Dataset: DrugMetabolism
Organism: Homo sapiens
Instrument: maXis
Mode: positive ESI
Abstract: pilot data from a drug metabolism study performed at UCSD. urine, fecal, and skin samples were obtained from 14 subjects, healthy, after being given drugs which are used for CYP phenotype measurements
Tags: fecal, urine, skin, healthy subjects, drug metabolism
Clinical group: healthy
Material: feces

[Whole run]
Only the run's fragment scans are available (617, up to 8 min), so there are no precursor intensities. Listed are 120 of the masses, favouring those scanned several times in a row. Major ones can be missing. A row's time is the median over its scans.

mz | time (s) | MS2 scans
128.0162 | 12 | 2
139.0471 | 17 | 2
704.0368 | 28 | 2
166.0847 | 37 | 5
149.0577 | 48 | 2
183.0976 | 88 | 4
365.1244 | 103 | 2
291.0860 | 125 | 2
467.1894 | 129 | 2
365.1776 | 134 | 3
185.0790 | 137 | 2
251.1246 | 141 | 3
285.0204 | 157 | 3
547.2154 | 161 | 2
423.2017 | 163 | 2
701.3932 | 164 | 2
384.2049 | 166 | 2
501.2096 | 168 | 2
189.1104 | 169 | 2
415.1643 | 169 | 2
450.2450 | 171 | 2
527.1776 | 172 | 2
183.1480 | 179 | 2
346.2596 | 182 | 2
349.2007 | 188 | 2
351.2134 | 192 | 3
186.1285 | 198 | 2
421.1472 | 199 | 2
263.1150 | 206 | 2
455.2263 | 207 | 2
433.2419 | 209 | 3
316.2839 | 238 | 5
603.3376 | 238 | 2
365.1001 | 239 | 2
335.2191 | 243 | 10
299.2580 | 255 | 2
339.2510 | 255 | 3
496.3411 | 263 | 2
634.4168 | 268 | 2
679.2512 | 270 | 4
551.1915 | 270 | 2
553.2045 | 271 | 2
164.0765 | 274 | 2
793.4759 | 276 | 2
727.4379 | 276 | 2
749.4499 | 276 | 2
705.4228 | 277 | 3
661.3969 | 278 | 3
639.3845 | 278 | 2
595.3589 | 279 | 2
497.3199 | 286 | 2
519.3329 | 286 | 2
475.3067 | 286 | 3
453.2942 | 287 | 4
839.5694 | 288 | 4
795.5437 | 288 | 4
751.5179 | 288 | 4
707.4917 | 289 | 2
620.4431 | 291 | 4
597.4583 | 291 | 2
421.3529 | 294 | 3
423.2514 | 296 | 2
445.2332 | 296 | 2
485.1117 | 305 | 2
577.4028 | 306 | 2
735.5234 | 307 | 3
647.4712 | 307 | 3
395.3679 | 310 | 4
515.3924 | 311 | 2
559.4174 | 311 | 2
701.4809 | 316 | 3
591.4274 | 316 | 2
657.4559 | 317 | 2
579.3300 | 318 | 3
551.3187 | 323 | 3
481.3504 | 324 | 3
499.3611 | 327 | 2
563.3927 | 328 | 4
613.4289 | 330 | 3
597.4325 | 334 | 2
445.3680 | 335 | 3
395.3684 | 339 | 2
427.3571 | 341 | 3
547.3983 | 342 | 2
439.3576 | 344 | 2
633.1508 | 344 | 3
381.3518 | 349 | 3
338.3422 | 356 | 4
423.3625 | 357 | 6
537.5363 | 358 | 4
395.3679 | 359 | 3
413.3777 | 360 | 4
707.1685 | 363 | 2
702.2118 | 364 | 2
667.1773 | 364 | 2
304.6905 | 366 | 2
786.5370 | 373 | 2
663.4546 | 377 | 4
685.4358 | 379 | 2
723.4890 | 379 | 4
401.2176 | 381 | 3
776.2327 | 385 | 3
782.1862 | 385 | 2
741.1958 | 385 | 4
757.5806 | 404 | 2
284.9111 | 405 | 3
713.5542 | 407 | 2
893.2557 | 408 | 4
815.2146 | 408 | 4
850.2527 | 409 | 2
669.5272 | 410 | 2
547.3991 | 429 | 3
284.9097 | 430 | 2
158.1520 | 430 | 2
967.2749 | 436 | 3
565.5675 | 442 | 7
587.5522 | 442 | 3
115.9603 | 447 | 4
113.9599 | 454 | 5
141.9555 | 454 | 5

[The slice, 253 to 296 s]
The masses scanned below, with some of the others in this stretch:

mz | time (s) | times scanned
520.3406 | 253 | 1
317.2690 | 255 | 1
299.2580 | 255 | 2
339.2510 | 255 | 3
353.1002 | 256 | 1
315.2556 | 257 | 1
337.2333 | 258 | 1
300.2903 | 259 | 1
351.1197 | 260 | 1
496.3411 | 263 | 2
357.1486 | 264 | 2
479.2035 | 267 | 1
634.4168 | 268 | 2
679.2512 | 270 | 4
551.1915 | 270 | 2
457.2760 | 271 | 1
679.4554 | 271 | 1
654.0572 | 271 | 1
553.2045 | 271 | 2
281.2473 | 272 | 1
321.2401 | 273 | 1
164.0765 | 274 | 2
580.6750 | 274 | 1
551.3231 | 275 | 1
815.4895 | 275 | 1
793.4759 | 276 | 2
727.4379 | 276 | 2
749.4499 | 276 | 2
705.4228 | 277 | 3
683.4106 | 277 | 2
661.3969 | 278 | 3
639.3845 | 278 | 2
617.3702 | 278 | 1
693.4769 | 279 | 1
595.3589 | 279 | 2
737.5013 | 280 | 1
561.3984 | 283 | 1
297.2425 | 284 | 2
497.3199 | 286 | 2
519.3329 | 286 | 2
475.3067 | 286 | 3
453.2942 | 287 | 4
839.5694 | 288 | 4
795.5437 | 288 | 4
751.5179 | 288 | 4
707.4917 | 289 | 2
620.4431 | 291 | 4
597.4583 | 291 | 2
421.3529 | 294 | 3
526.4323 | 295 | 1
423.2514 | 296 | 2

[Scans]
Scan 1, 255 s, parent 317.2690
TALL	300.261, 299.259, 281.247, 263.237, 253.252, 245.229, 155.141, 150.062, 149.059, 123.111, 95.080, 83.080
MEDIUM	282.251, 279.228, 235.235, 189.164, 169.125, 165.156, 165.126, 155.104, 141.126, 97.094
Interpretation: C18H37O4+; most likely C18H36O4 as [M+H]+. No structure assigned. Much of the strong signal is not assigned to this ion.

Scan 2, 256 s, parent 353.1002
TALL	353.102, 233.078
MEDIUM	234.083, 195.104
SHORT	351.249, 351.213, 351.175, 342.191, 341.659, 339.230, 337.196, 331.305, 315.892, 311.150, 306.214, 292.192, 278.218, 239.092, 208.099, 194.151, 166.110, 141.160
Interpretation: C18H18NaO6+; most likely C18H18O6 as [M+Na]+. No structure assigned. This scan alone may not settle the call.
Candidates for C18H18O6 [M+Na]+, with the chance of each: 4-(2-hydroxybenzoyl)oxybutyl 2-hydroxybenzoate, O=C(OCCCCOC(=O)c1ccccc1O)c1ccccc1O (in silico) (14%); 3-(2-hydroxybenzoyl)oxybutyl 2-hydroxybenzoate, CC(CCOC(=O)c1ccccc1O)OC(=O)c1ccccc1O (5%); other (81%)

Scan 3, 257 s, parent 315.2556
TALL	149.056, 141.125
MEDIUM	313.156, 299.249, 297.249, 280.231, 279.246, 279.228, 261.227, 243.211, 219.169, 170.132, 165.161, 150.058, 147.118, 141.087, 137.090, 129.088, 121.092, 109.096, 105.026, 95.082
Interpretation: Tentative composition C18H35O4+. This scan alone may not settle the call. Much of the strong signal is not assigned to this ion.

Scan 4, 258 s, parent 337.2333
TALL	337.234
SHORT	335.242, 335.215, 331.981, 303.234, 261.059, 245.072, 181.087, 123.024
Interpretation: Tentative composition C18H34NaO4+. This scan alone may not settle the call.

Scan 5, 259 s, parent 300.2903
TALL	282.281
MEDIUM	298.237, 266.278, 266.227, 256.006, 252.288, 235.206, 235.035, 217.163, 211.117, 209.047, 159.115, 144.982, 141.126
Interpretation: Ion formula C18H38NO2+; adduct and structure open.

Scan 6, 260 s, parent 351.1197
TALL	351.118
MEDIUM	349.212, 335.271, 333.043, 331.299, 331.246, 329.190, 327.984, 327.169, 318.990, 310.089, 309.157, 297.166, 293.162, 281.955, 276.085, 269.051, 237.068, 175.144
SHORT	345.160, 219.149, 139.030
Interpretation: Ion formula C19H20NaO5+; adduct and structure open. This ion alone may not settle the call.

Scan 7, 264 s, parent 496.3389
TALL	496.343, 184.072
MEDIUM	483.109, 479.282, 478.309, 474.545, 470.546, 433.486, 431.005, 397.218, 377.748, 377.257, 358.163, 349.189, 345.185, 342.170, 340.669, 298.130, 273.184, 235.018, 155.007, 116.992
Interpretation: Tentative composition C24H51NO7P+.

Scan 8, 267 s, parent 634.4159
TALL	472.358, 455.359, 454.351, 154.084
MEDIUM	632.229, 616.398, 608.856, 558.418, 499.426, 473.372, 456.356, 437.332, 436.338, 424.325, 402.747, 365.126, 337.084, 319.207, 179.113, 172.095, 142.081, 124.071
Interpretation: Mass differences fit C6H10O5 to 472.358, C6H12O6 to 454.351.

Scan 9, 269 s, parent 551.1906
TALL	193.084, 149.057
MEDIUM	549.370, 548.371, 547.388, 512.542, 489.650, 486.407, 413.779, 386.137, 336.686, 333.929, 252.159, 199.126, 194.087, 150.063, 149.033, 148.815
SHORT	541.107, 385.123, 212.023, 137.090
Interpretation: C30H31O10+; most likely C30H30O10 as [M+H]+. No structure assigned. Likely class: Benzene and substituted derivatives. This scan alone may not settle the call.
Candidates for C30H30O10 [M+H]+, with the chance of each: O=C(OCCOCCOC(=O)c1ccccc1C(=O)OCCOCCOC(=O)c1ccccc1)c1ccccc1 (in silico) (19%); other (81%)
Assigned peaks: 149.057 = C9H9O2+; 193.084 = C11H13O3+

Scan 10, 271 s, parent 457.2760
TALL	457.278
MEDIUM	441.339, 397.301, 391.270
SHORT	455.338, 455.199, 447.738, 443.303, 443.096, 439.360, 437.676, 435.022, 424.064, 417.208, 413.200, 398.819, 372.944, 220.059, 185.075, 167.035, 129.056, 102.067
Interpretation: Tentative composition C22H42NaO8+. This ion alone may not settle the call.

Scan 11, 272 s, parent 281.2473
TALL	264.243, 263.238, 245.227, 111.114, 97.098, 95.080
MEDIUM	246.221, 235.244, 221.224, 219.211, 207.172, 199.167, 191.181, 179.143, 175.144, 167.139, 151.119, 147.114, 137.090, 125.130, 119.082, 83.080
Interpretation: Ion formula C18H33O2+; adduct and structure open.

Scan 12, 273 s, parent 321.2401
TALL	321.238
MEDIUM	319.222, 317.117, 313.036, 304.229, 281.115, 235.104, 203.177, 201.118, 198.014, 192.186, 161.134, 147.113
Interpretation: Tentative composition C20H33O3+. This scan alone may not settle the call.

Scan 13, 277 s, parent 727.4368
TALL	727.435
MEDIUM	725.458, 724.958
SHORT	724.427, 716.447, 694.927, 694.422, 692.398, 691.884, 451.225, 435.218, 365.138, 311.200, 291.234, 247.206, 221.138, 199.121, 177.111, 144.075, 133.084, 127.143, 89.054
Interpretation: Mass differences fit H2O + NH3 to 692.398. By mass alone: 144.075 C5H10N3O2+.

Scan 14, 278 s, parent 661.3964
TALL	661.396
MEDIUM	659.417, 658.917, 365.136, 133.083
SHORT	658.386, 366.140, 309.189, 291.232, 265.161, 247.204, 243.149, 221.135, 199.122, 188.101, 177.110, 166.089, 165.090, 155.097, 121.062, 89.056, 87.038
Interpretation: Tentative composition C30H61O15+.

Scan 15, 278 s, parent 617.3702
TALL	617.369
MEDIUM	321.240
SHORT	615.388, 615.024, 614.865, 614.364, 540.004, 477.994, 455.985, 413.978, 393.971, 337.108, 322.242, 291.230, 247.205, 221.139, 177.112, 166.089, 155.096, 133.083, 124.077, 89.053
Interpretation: Tentative composition C28H57O14+. This scan alone may not settle the call.

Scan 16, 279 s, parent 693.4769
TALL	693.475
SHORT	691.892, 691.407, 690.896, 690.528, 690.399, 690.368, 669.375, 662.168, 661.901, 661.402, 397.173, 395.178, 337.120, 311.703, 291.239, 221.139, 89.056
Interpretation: Tentative composition C34H70NaO12+. This scan alone may not settle the call.

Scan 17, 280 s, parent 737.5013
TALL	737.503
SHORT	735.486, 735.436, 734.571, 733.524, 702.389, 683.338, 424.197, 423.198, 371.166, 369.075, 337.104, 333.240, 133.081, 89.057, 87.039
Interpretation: Tentative composition C36H74NaO13+. This scan alone may not settle the call.

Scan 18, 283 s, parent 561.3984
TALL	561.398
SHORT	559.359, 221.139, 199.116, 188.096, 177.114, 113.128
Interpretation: Tentative composition C28H58NaO9+. This scan alone may not settle the call.

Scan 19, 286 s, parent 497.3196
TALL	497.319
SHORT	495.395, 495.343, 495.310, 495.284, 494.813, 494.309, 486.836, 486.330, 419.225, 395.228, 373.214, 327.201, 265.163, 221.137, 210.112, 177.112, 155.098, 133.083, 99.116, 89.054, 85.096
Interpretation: By mass alone: 99.116 C7H15+.

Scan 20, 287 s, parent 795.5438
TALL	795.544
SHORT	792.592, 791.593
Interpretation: Tentative composition C39H80NaO14+. This ion alone may not settle the call.

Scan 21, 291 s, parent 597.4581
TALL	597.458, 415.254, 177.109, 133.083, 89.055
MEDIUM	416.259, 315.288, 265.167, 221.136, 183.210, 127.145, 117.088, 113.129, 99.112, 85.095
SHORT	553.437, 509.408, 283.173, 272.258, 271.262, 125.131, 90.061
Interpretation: C31H65O10+; most likely C31H64O10 as [M+H]+. No structure assigned.

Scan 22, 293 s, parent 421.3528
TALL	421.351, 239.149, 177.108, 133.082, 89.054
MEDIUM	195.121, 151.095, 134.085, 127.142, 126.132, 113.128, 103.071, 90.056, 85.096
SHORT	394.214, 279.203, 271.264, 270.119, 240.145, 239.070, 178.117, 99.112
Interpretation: Ion formula C23H49O6+; adduct and structure open. This scan alone may not settle the call. Much of the strong signal is not assigned to this ion.

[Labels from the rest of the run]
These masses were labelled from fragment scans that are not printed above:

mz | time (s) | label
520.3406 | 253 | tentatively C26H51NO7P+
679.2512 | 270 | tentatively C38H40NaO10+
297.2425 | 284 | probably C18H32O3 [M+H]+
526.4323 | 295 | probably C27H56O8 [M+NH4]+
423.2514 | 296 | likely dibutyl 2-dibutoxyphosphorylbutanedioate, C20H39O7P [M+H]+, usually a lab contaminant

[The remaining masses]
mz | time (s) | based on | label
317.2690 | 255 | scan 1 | probably C18H36O4 [M+H]+ (the spectrum may be mixed)
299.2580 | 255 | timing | probably [M+H-H2O]+ of the molecule that gives 317.2690 (C18H36O4)
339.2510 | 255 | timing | probably [M+Na]+ of the molecule that gives 317.2690 (C18H36O4)
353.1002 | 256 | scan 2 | probably C18H18O6 [M+Na]+
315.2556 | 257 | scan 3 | tentatively C18H35O4+ (the spectrum may be mixed)
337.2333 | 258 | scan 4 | tentatively C18H34NaO4+
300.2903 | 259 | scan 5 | probably C18H38NO2+
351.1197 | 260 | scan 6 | probably C19H20NaO5+
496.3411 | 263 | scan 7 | tentatively C24H51NO7P+
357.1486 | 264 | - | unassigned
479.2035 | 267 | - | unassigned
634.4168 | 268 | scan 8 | unassigned
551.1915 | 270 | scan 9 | probably C30H30O10 [M+H]+
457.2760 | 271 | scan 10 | tentatively C22H42NaO8+
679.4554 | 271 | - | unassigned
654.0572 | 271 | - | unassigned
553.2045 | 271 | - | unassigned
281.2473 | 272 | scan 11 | probably C18H33O2+
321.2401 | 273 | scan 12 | tentatively C20H33O3+
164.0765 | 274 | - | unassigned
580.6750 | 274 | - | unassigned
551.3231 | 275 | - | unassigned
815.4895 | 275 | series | probably a PEG-type polymer or detergent, in a series with steps of C2H4O
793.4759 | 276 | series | probably a PEG-type polymer or detergent, in a series with steps of C2H4O
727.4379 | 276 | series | probably a PEG-type polymer or detergent, in a series with steps of C2H4O
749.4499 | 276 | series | probably a PEG-type polymer or detergent, in a series with steps of C2H4O
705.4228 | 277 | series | probably a PEG-type polymer or detergent, in a series with steps of C2H4O
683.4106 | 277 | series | probably a PEG-type polymer or detergent, in a series with steps of C2H4O
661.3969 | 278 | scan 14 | tentatively C30H61O15+, in a PEG-type series, so probably a contaminant
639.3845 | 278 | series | probably a PEG-type polymer or detergent, in a series with steps of C2H4O
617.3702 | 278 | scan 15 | tentatively C28H57O14+, in a PEG-type series, so probably a contaminant
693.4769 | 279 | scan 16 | tentatively C34H70NaO12+
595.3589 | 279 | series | probably a PEG-type polymer or detergent, in a series with steps of C2H4O
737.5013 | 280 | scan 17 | tentatively C36H74NaO13+
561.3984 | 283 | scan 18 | tentatively C28H58NaO9+
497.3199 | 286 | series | probably a PEG-type polymer or detergent, in a series with steps of C2H4O
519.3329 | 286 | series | probably a PEG-type polymer or detergent, in a series with steps of C2H4O
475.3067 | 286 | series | probably a PEG-type polymer or detergent, in a series with steps of C2H4O
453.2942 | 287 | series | probably a PEG-type polymer or detergent, in a series with steps of C2H4O
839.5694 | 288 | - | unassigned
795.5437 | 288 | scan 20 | tentatively C39H80NaO14+
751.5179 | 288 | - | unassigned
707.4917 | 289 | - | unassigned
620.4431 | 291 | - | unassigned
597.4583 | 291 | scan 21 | probably C31H64O10 [M+H]+
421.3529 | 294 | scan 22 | probably C23H49O6+ (the spectrum may be mixed)

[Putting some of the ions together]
- At 255 s, 3 masses probably come from one molecule, C18H36O4: 317.2690 [M+H]+, 339.2510 [M+Na]+ and 299.2580 [M+H-H2O]+.